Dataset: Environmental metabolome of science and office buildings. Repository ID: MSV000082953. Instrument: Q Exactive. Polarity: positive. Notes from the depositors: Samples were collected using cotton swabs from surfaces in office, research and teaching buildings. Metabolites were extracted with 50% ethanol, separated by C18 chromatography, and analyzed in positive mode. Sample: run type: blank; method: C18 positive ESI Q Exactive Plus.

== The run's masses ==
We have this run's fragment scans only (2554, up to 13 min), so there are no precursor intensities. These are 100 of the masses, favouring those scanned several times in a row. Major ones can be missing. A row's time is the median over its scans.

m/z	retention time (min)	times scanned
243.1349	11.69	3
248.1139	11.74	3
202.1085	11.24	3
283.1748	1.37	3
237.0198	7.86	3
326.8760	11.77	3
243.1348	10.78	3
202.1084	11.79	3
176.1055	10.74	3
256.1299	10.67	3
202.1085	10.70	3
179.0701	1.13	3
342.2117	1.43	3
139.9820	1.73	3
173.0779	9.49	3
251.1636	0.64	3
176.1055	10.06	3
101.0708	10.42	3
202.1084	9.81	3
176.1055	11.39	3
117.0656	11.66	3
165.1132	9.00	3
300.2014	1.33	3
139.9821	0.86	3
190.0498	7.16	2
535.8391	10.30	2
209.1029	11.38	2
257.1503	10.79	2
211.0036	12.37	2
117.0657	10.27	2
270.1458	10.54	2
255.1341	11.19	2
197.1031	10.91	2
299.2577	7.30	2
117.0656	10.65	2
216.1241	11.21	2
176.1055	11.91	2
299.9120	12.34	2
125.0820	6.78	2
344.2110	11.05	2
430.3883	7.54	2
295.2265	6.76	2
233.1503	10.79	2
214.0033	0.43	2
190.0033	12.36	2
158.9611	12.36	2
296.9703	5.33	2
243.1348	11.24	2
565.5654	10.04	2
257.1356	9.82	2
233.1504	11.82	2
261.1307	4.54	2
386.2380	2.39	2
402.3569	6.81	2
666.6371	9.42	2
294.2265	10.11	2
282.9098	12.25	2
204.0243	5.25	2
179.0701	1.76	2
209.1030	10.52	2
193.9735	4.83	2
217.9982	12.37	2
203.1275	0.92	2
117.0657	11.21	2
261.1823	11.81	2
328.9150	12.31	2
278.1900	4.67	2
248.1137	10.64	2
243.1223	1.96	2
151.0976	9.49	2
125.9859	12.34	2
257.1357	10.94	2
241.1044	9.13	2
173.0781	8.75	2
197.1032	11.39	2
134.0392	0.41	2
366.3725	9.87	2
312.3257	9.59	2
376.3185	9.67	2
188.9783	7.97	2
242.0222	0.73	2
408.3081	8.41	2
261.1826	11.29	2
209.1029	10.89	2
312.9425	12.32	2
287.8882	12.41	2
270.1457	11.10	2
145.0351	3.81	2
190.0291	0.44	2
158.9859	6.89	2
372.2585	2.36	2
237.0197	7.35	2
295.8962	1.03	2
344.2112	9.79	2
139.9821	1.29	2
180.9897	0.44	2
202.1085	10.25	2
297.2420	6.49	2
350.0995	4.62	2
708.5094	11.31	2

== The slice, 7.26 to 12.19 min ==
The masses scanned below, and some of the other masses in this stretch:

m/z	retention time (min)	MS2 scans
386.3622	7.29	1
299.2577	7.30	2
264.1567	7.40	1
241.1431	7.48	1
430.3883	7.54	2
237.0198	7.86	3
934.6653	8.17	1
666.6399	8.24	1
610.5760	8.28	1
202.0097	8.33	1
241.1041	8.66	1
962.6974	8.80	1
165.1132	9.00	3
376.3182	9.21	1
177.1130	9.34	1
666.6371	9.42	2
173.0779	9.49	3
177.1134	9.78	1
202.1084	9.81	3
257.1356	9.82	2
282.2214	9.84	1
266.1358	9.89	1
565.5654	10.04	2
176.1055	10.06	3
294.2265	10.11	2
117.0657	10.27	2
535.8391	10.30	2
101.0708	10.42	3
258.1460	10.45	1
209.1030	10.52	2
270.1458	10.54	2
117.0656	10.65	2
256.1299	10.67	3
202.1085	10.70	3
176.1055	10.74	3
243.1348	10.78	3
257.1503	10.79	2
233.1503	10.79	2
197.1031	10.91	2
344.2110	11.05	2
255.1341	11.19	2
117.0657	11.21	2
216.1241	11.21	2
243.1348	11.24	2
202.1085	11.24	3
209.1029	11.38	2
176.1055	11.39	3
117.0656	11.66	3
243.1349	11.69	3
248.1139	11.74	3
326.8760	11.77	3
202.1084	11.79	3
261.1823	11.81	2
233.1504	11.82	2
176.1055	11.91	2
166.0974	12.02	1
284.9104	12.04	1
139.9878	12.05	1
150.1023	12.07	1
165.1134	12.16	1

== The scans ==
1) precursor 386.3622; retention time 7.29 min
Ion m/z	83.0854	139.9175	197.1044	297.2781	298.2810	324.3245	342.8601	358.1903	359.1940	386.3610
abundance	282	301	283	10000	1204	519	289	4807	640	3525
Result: Ion formula probably C23H48NO3+.
Fragment ions: m/z 386.3610 C23H48NO3+ (precursor); m/z 324.3245 C21H42NO+ (C2H6O2 lost); m/z 297.2781 C19H37O2+ (C4H11NO lost)

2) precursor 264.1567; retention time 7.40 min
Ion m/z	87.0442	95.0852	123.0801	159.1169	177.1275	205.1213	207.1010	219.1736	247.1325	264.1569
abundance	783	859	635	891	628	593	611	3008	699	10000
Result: Fragments with one fitting formula: 123.0801 C8H11O+, 95.0852 C7H11+, 87.0442 C4H7O2+.

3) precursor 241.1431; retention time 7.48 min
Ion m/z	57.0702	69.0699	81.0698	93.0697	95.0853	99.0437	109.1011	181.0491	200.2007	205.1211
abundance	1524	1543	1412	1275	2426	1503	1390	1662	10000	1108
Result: The ion is C13H21O4+.
Fragment ions: m/z 205.1211 C13H17O2+ (2 H2O lost); m/z 109.1011 C8H13+; m/z 99.0437 C5H7O2+; m/z 95.0853 C7H11+; m/z 93.0697 C7H9+; m/z 81.0698 C6H9+; m/z 69.0699 C5H9+; m/z 57.0702 C4H9+

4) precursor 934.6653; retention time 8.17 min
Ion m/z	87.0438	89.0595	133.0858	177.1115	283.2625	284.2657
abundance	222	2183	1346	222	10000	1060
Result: [M+NH4]+ of C46H92O17; probably CCCCCCCCCCCCCCCC(=O)OCCOCCOCCOCCOCCOCCOCCOCCOCCOCCOCCOCCOCCOCCOCCO or a near isomer.
Fragment ions: m/z 283.2625 C18H35O2+; m/z 133.0858 C6H13O3+; m/z 89.0595 C4H9O2+

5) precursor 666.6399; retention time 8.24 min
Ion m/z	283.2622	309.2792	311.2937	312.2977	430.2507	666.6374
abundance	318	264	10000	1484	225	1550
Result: Ion formula probably C42H84NO4+.
Fragment ions: m/z 666.6374 C42H84NO4+ (precursor); m/z 311.2937 C20H39O2+

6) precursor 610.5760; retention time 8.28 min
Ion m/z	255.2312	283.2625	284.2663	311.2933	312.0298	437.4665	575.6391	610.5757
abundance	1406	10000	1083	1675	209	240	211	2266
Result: Ion formula probably C38H76NO4+.
Fragment ions: m/z 610.5757 C38H76NO4+ (precursor); m/z 311.2933 C20H39O2+; m/z 283.2625 C18H35O2+; m/z 255.2312 C16H31O2+

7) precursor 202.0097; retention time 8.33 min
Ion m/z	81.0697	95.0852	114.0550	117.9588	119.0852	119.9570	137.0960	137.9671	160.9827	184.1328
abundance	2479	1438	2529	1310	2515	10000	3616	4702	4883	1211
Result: Not annotated.

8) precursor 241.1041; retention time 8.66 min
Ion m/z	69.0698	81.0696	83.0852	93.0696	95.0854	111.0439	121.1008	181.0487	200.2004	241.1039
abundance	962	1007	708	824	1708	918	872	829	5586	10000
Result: Ion formula probably C10H18NaO5+.
Fragment ions: m/z 241.1039 C10H18NaO5+ (precursor); m/z 121.1008 C9H13+; m/z 111.0439 C6H7O2+; m/z 95.0854 C7H11+; m/z 93.0696 C7H9+; m/z 83.0852 C6H11+; m/z 81.0696 C6H9+; m/z 69.0698 C5H9+

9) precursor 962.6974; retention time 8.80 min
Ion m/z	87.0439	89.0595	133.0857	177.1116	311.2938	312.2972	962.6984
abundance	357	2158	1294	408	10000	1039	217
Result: Ion C48H100NO17+, likely [M+NH4]+ of C48H96O17; structure open.
Fragment ions: m/z 962.6984 C48H100NO17+ (precursor); m/z 311.2938 C20H39O2+; m/z 177.1116 C8H17O4+; m/z 133.0857 C6H13O3+; m/z 89.0595 C4H9O2+
Chance of each structure for C48H96O17 [M+NH4]+: CCCCCCCCCCCCCCCCCC(=O)OCCOCCOCCOCCOCCOCCOCCOCCOCCOCCOCCOCCOCCOCCOCCO (in silico) (20%); none of these (80%)

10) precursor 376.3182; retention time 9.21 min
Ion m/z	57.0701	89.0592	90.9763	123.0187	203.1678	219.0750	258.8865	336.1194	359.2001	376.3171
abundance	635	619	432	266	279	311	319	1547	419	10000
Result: Fragments with one fitting formula: 123.0187 C5H3N2O2+, 89.0592 C4H9O2+, 57.0701 C4H9+. Possible markers: 89.0592 (polyethylene glycol unit).

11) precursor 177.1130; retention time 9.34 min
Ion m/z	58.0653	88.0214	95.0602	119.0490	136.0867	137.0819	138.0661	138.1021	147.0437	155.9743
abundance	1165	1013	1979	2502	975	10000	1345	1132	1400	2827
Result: Ion formula probably C9H13N4+.
Fragment ions: m/z 138.1021 C7H12N3+ (C2HN lost); m/z 137.0819 C6H9N4+ (C3H4 lost); m/z 136.0867 C7H10N3+ (C2H3N lost); m/z 95.0602 C5H7N2+ (C4H6N2 lost); m/z 58.0653 C3H8N+

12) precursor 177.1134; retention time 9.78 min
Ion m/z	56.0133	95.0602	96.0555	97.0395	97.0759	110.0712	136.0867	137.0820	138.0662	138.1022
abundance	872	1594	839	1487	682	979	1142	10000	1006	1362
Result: Ion formula probably C9H13N4+. A better scan would help confirm this.
Fragment ions: m/z 138.1022 C7H12N3+ (C2HN lost); m/z 137.0820 C6H9N4+ (C3H4 lost); m/z 136.0867 C7H10N3+ (C2H3N lost); m/z 110.0712 C5H8N3+ (C4H5N lost); m/z 97.0759 C5H9N2+ (C4H4N2 lost); m/z 96.0555 C4H6N3+ (C5H7N lost); m/z 95.0602 C5H7N2+ (C4H6N2 lost)

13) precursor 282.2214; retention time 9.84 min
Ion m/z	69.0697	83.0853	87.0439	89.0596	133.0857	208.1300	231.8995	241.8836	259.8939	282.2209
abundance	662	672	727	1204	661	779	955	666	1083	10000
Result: Ion formula probably C20H28N+. The call may need more than this one scan.

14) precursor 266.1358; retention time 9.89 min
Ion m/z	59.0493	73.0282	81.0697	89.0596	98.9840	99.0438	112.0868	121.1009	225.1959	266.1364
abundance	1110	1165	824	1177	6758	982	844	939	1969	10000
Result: Fragments with one fitting formula: 121.1009 C9H13+, 112.0868 C5H10N3+, 99.0438 C5H7O2+, 89.0596 C4H9O2+, 81.0697 C6H9+, 73.0282 C3H5O2+, 59.0493 C3H7O+. Possible markers: 89.0596 (polyethylene glycol unit).

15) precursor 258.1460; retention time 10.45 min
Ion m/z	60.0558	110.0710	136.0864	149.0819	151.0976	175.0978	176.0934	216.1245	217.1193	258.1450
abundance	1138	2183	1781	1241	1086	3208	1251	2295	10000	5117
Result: The ion is C12H16N7+. Another ion of the same compound would help confirm this.
Fragment ions: m/z 258.1450 C12H16N7+ (precursor); m/z 217.1193 C10H13N6+ (C2H3N lost); m/z 216.1245 C11H14N5+ (CH2N2 lost); m/z 176.0934 C8H10N5+ (C4H6N2 lost); m/z 175.0978 C9H11N4+ (C3H5N3 lost); m/z 151.0976 C7H11N4+; m/z 149.0819 C7H9N4+; m/z 136.0864 C7H10N3+; m/z 110.0710 C5H8N3+

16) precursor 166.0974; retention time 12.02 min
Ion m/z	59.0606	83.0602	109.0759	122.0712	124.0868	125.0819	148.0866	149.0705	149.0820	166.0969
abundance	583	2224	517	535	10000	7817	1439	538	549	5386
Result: Ion C8H12N3O+, likely [M+H]+ of C8H11N3O; structure open.
Fragment ions: m/z 166.0969 C8H12N3O+ (precursor); m/z 149.0705 C8H9N2O+ (NH3 lost); m/z 148.0866 C8H10N3+ (H2O lost); m/z 124.0868 C6H10N3+ (C2H2O lost); m/z 122.0712 C6H8N3+ (C2H4O lost); m/z 109.0759 C6H9N2+ (C2H3NO lost); m/z 83.0602 C4H7N2+ (C4H5NO lost); m/z 59.0606 C2H7N2+
Chance of each structure for C8H11N3O [M+H]+: N-(2,5-dimethylpyrimidin-4-yl)acetamide, CC(=O)Nc1nc(C)ncc1C (in silico) (9%); CC(=O)Nc1cnc(C)nc1C (in silico) (4%); CC(=O)Nc1nc(C)cnc1C (in silico) (4%); none of these (83%)

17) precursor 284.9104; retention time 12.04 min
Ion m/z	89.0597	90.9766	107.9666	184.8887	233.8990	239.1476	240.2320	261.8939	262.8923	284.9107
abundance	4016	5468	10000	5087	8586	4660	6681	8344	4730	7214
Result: Reads as inorganic or metal-containing ion.

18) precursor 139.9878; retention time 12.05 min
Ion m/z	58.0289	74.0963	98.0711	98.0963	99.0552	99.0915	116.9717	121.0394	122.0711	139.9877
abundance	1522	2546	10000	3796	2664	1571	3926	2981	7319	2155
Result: Reads as inorganic or metal-containing ion. A better scan would help confirm this.

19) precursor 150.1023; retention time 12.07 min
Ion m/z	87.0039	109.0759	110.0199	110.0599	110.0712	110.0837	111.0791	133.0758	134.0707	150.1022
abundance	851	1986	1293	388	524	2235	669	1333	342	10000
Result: Ion formula probably C8H12N3+.
Fragment ions: m/z 150.1022 C8H12N3+ (precursor); m/z 134.0707 C7H8N3+ (CH4 lost); m/z 133.0758 C8H9N2+ (NH3 lost); m/z 110.0712 C5H8N3+ (C3H4 lost); m/z 109.0759 C6H9N2+ (C2H3N lost)

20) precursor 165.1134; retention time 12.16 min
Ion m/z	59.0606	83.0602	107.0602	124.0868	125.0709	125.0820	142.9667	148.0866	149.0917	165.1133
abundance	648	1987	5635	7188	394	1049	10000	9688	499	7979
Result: The ion is C8H13N4+.
Fragment ions: m/z 165.1133 C8H13N4+ (precursor); m/z 148.0866 C8H10N3+ (NH3 lost); m/z 125.0820 C5H9N4+ (C3H4 lost); m/z 124.0868 C6H10N3+ (C2H3N lost); m/z 107.0602 C6H7N2+ (C2H6N2 lost); m/z 83.0602 C4H7N2+ (C4H6N2 lost); m/z 59.0606 C2H7N2+

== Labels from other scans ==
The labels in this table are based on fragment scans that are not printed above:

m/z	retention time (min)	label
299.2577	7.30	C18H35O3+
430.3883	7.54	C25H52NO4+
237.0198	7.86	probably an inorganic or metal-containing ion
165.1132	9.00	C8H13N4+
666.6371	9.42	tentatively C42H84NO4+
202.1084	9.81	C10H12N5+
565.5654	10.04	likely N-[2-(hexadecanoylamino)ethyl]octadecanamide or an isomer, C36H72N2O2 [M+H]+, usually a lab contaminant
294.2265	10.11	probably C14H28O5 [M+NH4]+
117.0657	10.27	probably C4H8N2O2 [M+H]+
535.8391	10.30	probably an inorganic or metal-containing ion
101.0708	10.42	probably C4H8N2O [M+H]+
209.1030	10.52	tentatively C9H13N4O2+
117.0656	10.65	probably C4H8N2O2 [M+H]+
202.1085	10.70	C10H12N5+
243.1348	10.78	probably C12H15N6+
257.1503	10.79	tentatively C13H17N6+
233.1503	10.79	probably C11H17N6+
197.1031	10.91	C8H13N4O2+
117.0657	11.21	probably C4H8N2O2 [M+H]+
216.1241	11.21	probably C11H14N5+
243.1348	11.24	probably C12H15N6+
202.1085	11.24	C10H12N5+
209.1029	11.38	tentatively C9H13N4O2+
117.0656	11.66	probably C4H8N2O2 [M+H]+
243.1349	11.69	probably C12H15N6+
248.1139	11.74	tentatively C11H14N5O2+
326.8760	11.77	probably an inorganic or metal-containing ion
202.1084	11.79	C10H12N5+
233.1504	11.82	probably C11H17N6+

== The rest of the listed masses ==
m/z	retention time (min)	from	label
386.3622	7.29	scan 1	tentatively C23H48NO3+
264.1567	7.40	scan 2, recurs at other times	unassigned (perhaps background, or a peak's tail)
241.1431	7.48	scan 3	C13H21O4+
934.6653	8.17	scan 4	likely CCCCCCCCCCCCCCCC(=O)OCCOCCOCCOCCOCCOCCOCCOCCOCCOCCOCCOCCOCCOCCOCCO or an isomer, C46H92O17 [M+NH4]+, usually a lab contaminant
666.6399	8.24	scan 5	tentatively C42H84NO4+
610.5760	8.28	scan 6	tentatively C38H76NO4+
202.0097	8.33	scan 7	unassigned
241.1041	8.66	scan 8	tentatively C10H18NaO5+
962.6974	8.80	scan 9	probably C48H96O17 [M+NH4]+, in a PEG-type series, so probably a contaminant
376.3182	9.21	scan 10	unassigned
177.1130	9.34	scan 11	tentatively C9H13N4+
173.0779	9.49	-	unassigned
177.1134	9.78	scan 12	tentatively C9H13N4+
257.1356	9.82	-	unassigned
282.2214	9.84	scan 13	tentatively C20H28N+
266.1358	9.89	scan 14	unassigned
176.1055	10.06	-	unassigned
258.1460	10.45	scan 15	probably C12H16N7+
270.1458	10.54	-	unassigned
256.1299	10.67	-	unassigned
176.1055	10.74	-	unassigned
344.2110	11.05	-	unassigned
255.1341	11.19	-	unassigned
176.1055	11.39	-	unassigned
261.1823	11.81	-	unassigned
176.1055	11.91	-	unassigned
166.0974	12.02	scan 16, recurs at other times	probably C8H11N3O [M+H]+ (perhaps background, or a peak's tail)
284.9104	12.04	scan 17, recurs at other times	probably an inorganic or metal-containing ion (perhaps background, or a peak's tail)
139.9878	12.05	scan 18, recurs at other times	probably an inorganic or metal-containing ion (perhaps background, or a peak's tail)
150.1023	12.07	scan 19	tentatively C8H12N3+
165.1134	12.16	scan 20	C8H13N4+